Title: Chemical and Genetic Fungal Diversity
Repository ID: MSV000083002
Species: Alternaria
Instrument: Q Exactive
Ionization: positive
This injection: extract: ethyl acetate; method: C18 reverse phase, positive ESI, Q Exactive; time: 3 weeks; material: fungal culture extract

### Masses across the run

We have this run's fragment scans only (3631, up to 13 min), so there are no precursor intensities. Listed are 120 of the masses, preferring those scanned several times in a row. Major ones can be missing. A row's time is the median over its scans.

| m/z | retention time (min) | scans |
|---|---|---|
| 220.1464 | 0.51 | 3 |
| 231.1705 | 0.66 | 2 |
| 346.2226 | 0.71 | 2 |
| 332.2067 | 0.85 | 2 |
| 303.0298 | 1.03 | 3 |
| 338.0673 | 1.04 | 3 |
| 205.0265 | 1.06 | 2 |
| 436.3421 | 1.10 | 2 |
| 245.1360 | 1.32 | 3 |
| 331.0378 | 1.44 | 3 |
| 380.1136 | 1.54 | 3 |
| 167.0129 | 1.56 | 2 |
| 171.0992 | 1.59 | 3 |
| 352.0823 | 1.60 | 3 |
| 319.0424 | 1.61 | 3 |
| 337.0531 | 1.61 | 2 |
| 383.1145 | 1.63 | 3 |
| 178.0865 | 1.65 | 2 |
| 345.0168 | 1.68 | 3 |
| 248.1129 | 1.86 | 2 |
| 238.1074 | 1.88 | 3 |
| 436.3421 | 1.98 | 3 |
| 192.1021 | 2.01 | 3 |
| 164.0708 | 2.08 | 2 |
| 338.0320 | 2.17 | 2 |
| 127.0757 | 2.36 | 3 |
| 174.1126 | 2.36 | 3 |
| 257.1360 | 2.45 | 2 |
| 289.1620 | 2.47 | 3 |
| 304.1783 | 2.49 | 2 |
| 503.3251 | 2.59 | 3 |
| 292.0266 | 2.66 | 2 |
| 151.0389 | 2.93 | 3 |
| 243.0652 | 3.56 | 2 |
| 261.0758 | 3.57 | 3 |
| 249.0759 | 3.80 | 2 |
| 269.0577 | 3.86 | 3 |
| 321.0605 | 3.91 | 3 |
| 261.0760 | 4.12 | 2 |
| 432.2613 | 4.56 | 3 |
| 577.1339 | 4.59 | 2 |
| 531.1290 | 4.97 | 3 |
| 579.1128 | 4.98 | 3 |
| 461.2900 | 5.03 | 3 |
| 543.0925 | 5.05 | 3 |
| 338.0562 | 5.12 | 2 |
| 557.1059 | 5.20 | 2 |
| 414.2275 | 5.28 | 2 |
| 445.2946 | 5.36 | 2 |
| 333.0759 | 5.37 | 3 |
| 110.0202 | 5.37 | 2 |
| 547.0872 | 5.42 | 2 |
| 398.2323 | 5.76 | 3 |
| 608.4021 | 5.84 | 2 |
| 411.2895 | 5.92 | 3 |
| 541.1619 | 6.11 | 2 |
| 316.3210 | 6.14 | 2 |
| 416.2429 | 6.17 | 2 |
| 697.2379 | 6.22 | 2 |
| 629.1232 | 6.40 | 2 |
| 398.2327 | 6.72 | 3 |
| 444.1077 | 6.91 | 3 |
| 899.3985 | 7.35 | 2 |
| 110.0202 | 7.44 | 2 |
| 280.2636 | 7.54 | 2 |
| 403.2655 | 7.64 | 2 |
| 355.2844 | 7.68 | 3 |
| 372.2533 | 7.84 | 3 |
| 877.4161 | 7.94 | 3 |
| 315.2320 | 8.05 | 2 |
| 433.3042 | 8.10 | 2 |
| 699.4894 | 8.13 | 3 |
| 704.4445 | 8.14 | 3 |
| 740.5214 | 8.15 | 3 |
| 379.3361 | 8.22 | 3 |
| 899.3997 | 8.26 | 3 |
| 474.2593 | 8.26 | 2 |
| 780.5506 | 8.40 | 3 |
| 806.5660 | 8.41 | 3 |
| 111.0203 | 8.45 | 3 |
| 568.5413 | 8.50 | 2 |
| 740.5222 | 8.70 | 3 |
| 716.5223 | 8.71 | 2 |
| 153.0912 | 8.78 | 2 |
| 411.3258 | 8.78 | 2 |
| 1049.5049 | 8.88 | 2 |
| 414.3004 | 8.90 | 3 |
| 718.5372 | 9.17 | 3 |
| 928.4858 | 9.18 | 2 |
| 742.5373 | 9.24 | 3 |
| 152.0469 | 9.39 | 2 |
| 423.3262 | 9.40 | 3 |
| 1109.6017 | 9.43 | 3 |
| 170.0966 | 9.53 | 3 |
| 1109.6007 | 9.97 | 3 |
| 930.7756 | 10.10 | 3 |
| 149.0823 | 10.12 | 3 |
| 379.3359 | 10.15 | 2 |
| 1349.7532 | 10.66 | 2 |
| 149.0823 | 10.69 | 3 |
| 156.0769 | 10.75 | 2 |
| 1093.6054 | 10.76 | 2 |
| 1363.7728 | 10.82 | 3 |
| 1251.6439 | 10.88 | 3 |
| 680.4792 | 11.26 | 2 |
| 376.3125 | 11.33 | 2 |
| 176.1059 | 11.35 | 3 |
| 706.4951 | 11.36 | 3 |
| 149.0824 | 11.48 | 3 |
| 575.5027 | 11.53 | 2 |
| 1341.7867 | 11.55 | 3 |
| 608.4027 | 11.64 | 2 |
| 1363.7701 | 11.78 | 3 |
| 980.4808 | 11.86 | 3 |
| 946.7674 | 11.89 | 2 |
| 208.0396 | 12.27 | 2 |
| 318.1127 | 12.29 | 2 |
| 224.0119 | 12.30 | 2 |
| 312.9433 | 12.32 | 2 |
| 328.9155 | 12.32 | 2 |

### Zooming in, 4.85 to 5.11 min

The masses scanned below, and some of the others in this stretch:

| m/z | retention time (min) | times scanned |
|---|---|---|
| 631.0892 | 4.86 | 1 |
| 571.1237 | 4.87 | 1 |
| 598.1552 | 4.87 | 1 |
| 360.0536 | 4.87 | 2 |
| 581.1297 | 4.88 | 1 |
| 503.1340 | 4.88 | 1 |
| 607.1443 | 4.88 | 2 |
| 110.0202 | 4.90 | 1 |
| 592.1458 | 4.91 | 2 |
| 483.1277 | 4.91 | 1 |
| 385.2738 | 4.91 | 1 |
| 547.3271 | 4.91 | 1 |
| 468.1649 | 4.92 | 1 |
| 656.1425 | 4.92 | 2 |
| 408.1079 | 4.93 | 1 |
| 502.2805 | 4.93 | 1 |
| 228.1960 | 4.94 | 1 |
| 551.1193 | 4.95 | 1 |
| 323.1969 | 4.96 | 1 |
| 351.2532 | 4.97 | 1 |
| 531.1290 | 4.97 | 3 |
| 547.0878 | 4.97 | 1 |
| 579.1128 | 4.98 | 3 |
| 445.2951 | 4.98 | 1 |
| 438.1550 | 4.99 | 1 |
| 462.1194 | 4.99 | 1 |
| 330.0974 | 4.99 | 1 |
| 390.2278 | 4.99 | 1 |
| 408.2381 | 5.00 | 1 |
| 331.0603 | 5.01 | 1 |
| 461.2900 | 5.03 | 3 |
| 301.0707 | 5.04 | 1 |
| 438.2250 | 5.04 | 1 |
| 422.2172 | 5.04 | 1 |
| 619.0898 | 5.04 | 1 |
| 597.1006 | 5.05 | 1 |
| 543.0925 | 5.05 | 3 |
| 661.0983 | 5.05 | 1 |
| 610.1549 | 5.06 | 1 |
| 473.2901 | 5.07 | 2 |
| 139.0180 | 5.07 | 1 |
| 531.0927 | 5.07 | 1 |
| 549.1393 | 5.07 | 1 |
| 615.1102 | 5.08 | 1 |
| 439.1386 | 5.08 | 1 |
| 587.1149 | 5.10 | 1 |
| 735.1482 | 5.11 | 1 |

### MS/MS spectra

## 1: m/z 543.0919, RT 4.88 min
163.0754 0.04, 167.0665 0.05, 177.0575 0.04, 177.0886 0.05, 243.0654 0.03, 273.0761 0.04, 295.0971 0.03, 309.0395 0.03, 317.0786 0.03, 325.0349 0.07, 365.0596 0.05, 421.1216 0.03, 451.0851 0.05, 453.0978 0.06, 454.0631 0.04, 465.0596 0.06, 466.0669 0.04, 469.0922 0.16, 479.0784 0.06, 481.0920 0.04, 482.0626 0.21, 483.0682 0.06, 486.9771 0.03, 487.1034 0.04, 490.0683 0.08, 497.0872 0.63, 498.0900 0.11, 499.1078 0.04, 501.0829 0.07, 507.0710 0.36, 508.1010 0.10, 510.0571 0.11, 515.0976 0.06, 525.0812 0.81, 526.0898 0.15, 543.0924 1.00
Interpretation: Ion C29H19O11+, likely [M+H]+ of C29H18O11; structure open.
Peaks:
- 243.0654 = C14H11O4+
- 309.0395 = C17H9O6+
- 325.0349 = C17H9O7+
- 453.0978 = C27H17O7+ loss of C2H2O4
- 469.0922 = C27H17O8+ loss of C2H2O3
- 481.0920 = C28H17O8+ loss of CH2O3
- 482.0626 = C27H14O9+•
- 487.1034 = C27H19O9+ loss of C2O2
- 497.0872 = C28H17O9+ loss of CH2O2
- 501.0829 = C27H17O10+ loss of C2H2O
- 507.0710 = C29H15O9+ loss of 2 H2O
- 515.0976 = C28H19O10+ loss of CO
- 525.0812 = C29H17O10+ loss of H2O
- 526.0898 = C29H18O10+•
- 543.0924 = C29H19O11+ (precursor)

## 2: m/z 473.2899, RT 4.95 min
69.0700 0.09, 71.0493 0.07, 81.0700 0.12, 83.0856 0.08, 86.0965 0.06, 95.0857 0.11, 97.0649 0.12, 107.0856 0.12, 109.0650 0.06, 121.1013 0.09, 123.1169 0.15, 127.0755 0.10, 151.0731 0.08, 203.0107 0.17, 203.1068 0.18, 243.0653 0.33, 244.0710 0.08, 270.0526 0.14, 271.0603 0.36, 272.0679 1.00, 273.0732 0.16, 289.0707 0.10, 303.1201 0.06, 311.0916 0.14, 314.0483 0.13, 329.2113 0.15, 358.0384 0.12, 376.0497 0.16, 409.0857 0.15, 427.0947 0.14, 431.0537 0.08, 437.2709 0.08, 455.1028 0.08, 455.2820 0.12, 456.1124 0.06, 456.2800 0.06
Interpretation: Best ion formula, uncertain: C28H41O6+.
Peaks:
- 69.0700 = C5H9+
- 71.0493 = C4H7O+
- 81.0700 = C6H9+
- 83.0856 = C6H11+
- 95.0857 = C7H11+
- 97.0649 = C6H9O+
- 107.0856 = C8H11+
- 109.0650 = C7H9O+
- 121.1013 = C9H13+
- 123.1169 = C9H15+
- 127.0755 = C7H11O2+
- 203.1068 = C13H15O2+
- 243.0653 = C14H11O4+
- 272.0679 = C15H12O5+•
- 289.0707 = C15H13O6+
- 329.2113 = C21H29O3+

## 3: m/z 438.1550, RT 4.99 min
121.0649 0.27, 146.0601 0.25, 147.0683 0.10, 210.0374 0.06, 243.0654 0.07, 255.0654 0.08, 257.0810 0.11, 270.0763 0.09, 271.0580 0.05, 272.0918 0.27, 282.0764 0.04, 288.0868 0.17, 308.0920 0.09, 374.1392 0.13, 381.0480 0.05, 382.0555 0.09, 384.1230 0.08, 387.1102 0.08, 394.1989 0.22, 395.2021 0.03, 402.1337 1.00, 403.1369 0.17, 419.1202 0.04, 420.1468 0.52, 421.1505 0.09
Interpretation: Best ion formula, uncertain: C24H24NO7+.
Peaks:
- 121.0649 = C8H9O+
- 146.0601 = C9H8NO+
- 147.0683 = C9H9NO+•
- 243.0654 = C14H11O4+
- 255.0654 = C15H11O4+
- 257.0810 = C15H13O4+
- 270.0763 = C15H12NO4+
- 272.0918 = C15H14NO4+
- 288.0868 = C15H14NO5+
- 308.0920 = C18H14NO4+
- 374.1392 = C23H20NO4+ loss of CH2O2 + H2O
- 384.1230 = C24H18NO4+ loss of 3 H2O
- 402.1337 = C24H20NO5+ loss of 2 H2O

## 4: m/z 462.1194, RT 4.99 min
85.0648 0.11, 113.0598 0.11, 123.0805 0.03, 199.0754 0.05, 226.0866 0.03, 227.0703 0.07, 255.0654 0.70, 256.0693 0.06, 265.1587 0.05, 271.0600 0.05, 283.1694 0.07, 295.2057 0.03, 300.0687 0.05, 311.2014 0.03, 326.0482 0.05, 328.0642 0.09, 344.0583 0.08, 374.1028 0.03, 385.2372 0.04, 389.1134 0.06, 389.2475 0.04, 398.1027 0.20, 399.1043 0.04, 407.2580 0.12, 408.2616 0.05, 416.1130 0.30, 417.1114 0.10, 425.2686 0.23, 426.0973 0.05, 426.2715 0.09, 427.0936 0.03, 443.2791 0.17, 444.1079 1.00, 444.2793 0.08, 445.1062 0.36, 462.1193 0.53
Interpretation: Precursor loses H2O to 444.1079, CH2O2 to 416.1130, CH2O2 + H2O to 398.1027. Low-mass fragments fit 113.0598 C6H9O2+, 85.0648 C5H9O+. No confident formula. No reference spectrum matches.

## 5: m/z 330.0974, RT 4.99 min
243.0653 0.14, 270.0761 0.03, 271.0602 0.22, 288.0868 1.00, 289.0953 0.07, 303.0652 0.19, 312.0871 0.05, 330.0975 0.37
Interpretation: Ion C17H16NO6+, likely [M+H]+ of C17H15NO6; structure open.
Peaks:
- 243.0653 = C14H11O4+ loss of C3H5NO2
- 271.0602 = C15H11O5+ loss of C2H5NO
- 288.0868 = C15H14NO5+ loss of C2H2O
- 312.0871 = C17H14NO5+ loss of H2O
- 330.0975 = C17H16NO6+ (precursor)

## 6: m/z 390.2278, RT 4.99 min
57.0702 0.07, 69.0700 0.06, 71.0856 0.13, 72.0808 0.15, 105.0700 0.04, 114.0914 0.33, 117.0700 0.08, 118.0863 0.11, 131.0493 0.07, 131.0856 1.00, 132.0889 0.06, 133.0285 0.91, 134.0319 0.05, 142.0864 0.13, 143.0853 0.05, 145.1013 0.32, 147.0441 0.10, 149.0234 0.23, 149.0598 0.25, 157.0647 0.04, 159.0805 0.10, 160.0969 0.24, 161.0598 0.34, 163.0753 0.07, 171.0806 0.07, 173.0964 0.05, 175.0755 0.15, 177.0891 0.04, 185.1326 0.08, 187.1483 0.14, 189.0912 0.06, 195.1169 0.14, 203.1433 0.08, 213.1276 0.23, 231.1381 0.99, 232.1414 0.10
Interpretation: Ion formula C22H32NO5+; adduct and structure open. Class: Naphthofurans.
Peaks:
- 57.0702 = C4H9+
- 69.0700 = C5H9+
- 71.0856 = C5H11+
- 72.0808 = C4H10N+
- 114.0914 = C6H12NO+
- 117.0700 = C9H9+
- 118.0863 = C5H12NO2+
- 131.0493 = C9H7O+
- 131.0856 = C10H11+
- 133.0285 = C8H5O2+
- 142.0864 = C7H12NO2+
- 143.0853 = C11H11+
- 145.1013 = C11H13+
- 147.0441 = C9H7O2+
- 149.0234 = C8H5O3+
- 149.0598 = C9H9O2+
- 159.0805 = C11H11O+
- 160.0969 = C7H14NO3+
- 161.0598 = C10H9O2+
- 163.0753 = C10H11O2+
- 171.0806 = C12H11O+
- 173.0964 = C12H13O+
- 175.0755 = C11H11O2+
- 185.1326 = C14H17+
- 187.1483 = C14H19+
- 189.0912 = C12H13O2+
- 195.1169 = C15H15+
- 203.1433 = C14H19O+
- 213.1276 = C15H17O+
- 231.1381 = C15H19O2+

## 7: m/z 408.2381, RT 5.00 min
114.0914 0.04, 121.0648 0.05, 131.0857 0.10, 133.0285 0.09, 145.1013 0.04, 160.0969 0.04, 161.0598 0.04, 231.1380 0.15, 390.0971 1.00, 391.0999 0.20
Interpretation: Best ion formula, uncertain: C22H34NO6+. Much of the strong signal is not assigned to this ion.

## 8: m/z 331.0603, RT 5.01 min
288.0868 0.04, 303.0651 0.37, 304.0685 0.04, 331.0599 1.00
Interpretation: Best ion formula, uncertain: C20H11O5+.
Peaks:
- 303.0651 = C19H11O4+ loss of CO
- 331.0599 = C20H11O5+ (precursor)
Possible structures for C20H10O5 [M+H]+ (probability):
- O=C1C(O)=c2c(c3ccc(=O)c4c(O)ccc2c4-3)-c2cccc(O)c21, p=25%
- something else, p=75%

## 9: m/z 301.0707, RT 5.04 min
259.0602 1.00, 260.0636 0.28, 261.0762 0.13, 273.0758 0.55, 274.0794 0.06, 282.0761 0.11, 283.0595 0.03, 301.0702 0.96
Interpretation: Ion formula C16H13O6+; adduct and structure open.
Peaks:
- 259.0602 = C14H11O5+ loss of C2H2O
- 273.0758 = C15H13O5+ loss of CO
- 301.0702 = C16H13O6+ (precursor)

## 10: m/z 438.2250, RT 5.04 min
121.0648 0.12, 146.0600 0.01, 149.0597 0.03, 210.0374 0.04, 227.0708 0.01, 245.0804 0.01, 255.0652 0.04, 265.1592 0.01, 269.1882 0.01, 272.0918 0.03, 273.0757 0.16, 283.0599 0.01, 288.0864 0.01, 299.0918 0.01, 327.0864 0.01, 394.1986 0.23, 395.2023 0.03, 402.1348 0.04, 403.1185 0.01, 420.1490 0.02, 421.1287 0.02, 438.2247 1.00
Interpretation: Ion C24H33NNaO5+, likely [M+Na]+ of C24H33NO5; structure open. A better scan would help confirm this.
Peaks:
- 121.0648 = C8H9O+
- 149.0597 = C9H9O2+
- 210.0374 = C7H9NNaO5+
- 255.0652 = C15H11O4+
- 272.0918 = C15H14NO4+
- 273.0757 = C15H13O5+
- 394.1986 = C22H29NNaO4+ loss of C2H4O
- 438.2247 = C24H33NNaO5+ (precursor)

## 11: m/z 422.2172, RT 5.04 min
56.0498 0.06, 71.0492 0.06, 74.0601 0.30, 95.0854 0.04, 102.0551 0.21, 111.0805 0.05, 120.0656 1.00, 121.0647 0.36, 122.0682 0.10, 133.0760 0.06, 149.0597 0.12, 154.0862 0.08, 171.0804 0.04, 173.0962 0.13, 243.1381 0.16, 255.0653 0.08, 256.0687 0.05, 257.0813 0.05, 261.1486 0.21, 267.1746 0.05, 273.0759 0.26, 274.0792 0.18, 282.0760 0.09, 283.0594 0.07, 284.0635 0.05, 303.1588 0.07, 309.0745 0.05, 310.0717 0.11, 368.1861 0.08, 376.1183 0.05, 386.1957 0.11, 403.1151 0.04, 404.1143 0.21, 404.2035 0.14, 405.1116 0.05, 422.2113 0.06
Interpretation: Best ion formula, uncertain: C22H32NO7+. A better scan would help confirm this.
Peaks:
- 56.0498 = C3H6N+
- 71.0492 = C4H7O+
- 74.0601 = C3H8NO+
- 95.0854 = C7H11+
- 102.0551 = C4H8NO2+
- 111.0805 = C7H11O+
- 120.0656 = C4H10NO3+
- 121.0647 = C8H9O+
- 149.0597 = C9H9O2+
- 154.0862 = C8H12NO2+
- 171.0804 = C12H11O+
- 173.0962 = C12H13O+
- 243.1381 = C16H19O2+
- 261.1486 = C16H21O3+
- 267.1746 = C19H23O+
- 303.1588 = C18H23O4+
- 368.1861 = C22H26NO4+ loss of 3 H2O
- 386.1957 = C22H28NO5+ loss of 2 H2O

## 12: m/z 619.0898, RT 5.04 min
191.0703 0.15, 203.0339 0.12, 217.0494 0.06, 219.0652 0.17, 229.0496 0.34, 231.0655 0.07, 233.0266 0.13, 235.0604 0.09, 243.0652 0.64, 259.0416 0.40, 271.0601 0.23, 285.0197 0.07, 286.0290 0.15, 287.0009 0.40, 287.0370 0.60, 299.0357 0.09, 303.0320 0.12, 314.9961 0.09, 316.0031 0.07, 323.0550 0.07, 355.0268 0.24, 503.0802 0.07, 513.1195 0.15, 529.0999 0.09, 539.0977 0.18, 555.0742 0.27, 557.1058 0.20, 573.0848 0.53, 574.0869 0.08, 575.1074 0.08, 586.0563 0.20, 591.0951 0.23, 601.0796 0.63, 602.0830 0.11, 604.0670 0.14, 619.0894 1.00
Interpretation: Ion C20H25F2N2O16S+; neutral C20H24F2N2O16S, RDBE 9; structure open.
Peaks:
- 513.1195 = C17H25N2O16+
- 529.0999 = C19H23F2O15+ loss of CH2N2OS
- 555.0742 = C19H21F2N2O13S+ loss of CH2O2 + H2O
- 557.1058 = C19H23F2N2O15+ loss of CH2OS
- 573.0848 = C19H23F2N2O14S+ loss of CH2O2
- 586.0563 = C19H20F2N2O15S+•
- 591.0951 = C19H25F2N2O15S+ loss of CO
- 601.0796 = C20H23F2N2O15S+ loss of H2O
- 604.0670 = C19H22F2N2O16S+•
- 619.0894 = C20H25F2N2O16S+ (precursor)

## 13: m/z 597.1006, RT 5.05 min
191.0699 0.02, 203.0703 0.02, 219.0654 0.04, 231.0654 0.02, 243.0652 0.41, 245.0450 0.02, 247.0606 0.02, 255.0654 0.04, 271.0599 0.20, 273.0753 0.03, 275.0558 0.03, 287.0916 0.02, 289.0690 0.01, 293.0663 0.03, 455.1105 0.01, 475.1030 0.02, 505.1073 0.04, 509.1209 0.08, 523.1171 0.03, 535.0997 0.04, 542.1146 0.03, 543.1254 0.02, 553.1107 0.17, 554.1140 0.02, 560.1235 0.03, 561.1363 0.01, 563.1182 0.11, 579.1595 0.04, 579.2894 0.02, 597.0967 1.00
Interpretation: Precursor loses CO2 to 553.1107. Formula candidates: C30H22NaO12+ 0.21. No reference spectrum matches.

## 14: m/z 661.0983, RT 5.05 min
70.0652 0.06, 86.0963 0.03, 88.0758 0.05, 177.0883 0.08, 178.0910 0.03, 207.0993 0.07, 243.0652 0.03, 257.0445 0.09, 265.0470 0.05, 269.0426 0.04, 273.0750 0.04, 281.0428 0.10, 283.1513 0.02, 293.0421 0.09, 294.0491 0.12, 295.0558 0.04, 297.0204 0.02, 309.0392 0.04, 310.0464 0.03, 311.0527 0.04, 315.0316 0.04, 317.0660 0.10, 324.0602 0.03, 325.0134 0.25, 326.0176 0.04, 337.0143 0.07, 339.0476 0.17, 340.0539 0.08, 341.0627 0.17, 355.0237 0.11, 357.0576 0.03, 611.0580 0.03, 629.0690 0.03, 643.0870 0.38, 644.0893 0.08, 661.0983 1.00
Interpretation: Precursor loses H2O to 643.0870. Low-mass fragments fit 88.0758 C4H10NO+, 86.0963 C5H12N+, 70.0652 C4H8N+. No confident formula. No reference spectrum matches.

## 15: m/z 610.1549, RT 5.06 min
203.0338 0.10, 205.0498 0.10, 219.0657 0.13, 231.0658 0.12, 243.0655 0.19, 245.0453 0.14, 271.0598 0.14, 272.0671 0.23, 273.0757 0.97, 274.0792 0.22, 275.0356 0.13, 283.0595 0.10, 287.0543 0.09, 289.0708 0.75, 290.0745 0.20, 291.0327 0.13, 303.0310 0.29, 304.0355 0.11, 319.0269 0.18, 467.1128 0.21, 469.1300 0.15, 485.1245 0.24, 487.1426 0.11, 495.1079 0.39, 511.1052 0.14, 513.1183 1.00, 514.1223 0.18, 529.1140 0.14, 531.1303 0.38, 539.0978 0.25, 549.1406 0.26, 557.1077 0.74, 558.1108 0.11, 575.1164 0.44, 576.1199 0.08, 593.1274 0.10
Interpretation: Ion formula C30H28NO13+; adduct and structure open. Another ion of the same compound would help confirm this.
Peaks:
- 203.0338 = C11H7O4+
- 205.0498 = C11H9O4+
- 219.0657 = C12H11O4+
- 231.0658 = C13H11O4+
- 243.0655 = C14H11O4+
- 245.0453 = C13H9O5+
- 271.0598 = C15H11O5+
- 272.0671 = C15H12O5+•
- 273.0757 = C15H13O5+
- 283.0595 = C16H11O5+
- 287.0543 = C15H11O6+
- 289.0708 = C15H13O6+
- 467.1128 = C28H19O7+
- 469.1300 = C28H21O7+
- 485.1245 = C28H21O8+
- 495.1079 = C29H19O8+
- 513.1183 = C29H21O9+
- 529.1140 = C29H21O10+
- 531.1303 = C29H23O10+ loss of CH5NO3
- 539.0978 = C30H19O10+
- 549.1406 = C29H25O11+ loss of CH3NO2
- 557.1077 = C30H21O11+ loss of 2 H2O + NH3
- 593.1274 = C30H25O13+ loss of NH3

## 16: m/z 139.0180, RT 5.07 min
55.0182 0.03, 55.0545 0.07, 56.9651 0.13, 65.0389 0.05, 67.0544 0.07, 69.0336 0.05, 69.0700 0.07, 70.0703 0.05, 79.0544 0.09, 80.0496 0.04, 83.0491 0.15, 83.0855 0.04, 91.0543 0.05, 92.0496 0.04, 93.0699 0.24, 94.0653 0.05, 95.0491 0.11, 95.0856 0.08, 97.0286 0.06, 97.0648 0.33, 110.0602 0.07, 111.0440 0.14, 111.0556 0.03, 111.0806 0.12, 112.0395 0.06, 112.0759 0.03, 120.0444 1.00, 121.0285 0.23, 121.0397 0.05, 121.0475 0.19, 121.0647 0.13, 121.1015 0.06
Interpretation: Reads as calcium adduct ion (CaC4H7N2O+). A better scan would help confirm this.

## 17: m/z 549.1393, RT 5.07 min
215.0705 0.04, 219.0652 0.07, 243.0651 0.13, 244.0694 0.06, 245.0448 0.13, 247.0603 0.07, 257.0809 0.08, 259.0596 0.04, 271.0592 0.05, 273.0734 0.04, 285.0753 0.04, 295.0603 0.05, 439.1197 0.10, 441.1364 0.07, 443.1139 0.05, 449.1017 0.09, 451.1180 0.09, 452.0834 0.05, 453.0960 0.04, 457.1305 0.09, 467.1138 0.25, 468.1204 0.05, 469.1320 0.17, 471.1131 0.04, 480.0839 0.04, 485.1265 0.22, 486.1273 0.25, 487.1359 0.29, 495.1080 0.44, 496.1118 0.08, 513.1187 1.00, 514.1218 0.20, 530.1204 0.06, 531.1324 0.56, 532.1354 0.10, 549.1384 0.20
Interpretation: Ion C29H25O11+, likely [M+H]+ of C29H24O11; structure open.
Peaks:
- 215.0705 = C13H11O3+
- 219.0652 = C12H11O4+
- 243.0651 = C14H11O4+
- 245.0448 = C13H9O5+
- 247.0603 = C13H11O5+
- 257.0809 = C15H13O4+
- 259.0596 = C14H11O5+
- 285.0753 = C16H13O5+
- 295.0603 = C17H11O5+
- 443.1139 = C26H19O7+
- 449.1017 = C28H17O6+
- 451.1180 = C28H19O6+
- 453.0960 = C27H17O7+
- 467.1138 = C28H19O7+
- 495.1080 = C29H19O8+ loss of 3 H2O
- 513.1187 = C29H21O9+ loss of 2 H2O
- 549.1384 = C29H25O11+ (precursor)

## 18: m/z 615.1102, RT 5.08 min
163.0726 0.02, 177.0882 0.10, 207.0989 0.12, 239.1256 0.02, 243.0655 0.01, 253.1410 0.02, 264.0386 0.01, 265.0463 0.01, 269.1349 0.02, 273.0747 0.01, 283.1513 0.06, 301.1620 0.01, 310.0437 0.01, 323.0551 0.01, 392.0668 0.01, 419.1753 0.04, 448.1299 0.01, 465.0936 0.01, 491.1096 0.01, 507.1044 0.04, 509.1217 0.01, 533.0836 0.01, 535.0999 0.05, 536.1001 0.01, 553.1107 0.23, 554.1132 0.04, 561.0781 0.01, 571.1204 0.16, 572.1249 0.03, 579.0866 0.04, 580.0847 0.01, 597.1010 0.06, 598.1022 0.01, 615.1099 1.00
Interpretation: Best ion formula, uncertain: C30H24NaO13+.
Peaks:
- 163.0726 = C8H12NaO2+
- 265.0463 = C14H10NaO4+
- 465.0936 = C26H18NaO7+
- 507.1044 = C28H20NaO8+
- 509.1217 = C28H22NaO8+
- 535.0999 = C29H20NaO9+ loss of CH4O4
- 553.1107 = C29H22NaO10+ loss of CH2O3
- 571.1204 = C29H24NaO11+ loss of CO2
- 597.1010 = C30H22NaO12+ loss of H2O
- 615.1099 = C30H24NaO13+ (precursor)

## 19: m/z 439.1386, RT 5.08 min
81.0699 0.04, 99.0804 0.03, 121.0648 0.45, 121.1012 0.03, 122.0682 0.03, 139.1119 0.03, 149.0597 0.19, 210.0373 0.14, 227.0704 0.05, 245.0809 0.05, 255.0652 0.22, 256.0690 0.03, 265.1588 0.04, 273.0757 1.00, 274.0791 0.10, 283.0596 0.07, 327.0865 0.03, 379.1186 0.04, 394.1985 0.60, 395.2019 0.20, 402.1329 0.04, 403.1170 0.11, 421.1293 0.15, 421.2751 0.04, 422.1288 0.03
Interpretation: Ion C24H23O8+, likely [M+H]+ of C24H22O8; structure open.
Peaks:
- 81.0699 = C6H9+
- 121.0648 = C8H9O+
- 149.0597 = C9H9O2+
- 227.0704 = C14H11O3+
- 245.0809 = C14H13O4+
- 255.0652 = C15H11O4+
- 273.0757 = C15H13O5+
- 283.0596 = C16H11O5+
- 403.1170 = C24H19O6+ loss of 2 H2O
- 421.1293 = C24H21O7+ loss of H2O

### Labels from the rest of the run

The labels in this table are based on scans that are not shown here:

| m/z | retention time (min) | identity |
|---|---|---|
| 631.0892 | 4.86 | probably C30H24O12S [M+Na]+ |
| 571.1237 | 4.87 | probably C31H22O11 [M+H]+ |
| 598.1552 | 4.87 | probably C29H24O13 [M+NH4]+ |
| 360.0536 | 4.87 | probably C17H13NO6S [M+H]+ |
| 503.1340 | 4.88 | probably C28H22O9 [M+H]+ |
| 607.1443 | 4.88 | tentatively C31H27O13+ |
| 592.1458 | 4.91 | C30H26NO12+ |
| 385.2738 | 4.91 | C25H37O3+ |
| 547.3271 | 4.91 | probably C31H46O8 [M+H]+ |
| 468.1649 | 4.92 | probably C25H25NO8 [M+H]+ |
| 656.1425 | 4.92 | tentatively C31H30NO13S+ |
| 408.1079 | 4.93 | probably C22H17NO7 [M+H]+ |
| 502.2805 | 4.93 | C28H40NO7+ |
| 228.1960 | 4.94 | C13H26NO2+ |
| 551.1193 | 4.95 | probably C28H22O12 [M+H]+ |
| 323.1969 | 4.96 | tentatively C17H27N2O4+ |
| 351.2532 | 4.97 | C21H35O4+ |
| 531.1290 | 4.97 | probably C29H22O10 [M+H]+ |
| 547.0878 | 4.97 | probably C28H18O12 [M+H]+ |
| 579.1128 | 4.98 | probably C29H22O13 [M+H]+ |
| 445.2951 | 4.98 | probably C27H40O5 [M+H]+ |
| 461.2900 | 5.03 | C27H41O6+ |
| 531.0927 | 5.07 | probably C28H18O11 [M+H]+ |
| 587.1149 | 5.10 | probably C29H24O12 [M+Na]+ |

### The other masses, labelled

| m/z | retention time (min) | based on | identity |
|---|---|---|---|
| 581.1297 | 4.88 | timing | probably [M+H]+ of the molecule that gives 598.1552 (C29H24O13) |
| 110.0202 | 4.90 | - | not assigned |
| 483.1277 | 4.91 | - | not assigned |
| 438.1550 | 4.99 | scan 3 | tentatively C24H24NO7+ |
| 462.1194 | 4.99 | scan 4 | not assigned |
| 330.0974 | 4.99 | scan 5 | probably C17H15NO6 [M+H]+ |
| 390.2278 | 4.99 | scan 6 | C22H32NO5+ |
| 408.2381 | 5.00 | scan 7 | tentatively C22H34NO6+ (the spectrum may be mixed) |
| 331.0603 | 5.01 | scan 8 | tentatively C20H11O5+ |
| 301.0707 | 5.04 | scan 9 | C16H13O6+ |
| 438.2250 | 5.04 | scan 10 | probably C24H33NO5 [M+Na]+ |
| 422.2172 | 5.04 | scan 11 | tentatively C22H32NO7+ |
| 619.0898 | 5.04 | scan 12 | C20H25F2N2O16S+ |
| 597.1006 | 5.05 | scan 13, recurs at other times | not assigned (perhaps background, or a peak's tail) |
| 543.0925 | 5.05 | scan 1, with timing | probably [M+H-2H2O]+ of the molecule that gives 579.1128 (C29H22O13) |
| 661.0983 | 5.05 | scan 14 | not assigned |
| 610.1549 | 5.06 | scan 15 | probably C30H28NO13+ |
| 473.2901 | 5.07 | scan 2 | tentatively C28H41O6+ |
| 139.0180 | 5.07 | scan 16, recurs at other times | probably a calcium adduct ion (perhaps background, or a peak's tail) |
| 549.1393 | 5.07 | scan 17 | probably C29H24O11 [M+H]+ |
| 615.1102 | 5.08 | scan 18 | tentatively C30H24NaO13+ |
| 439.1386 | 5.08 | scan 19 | probably C24H22O8 [M+H]+ |
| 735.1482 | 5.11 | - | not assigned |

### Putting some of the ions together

- At 4.87 min, 2 masses probably come from one molecule, C29H24O13: 598.1552 [M+NH4]+ and 581.1297 [M+H]+.
- At 4.98 min, 2 masses probably come from one molecule, C29H22O13: 579.1128 [M+H]+ and 543.0925 [M+H-2H2O]+.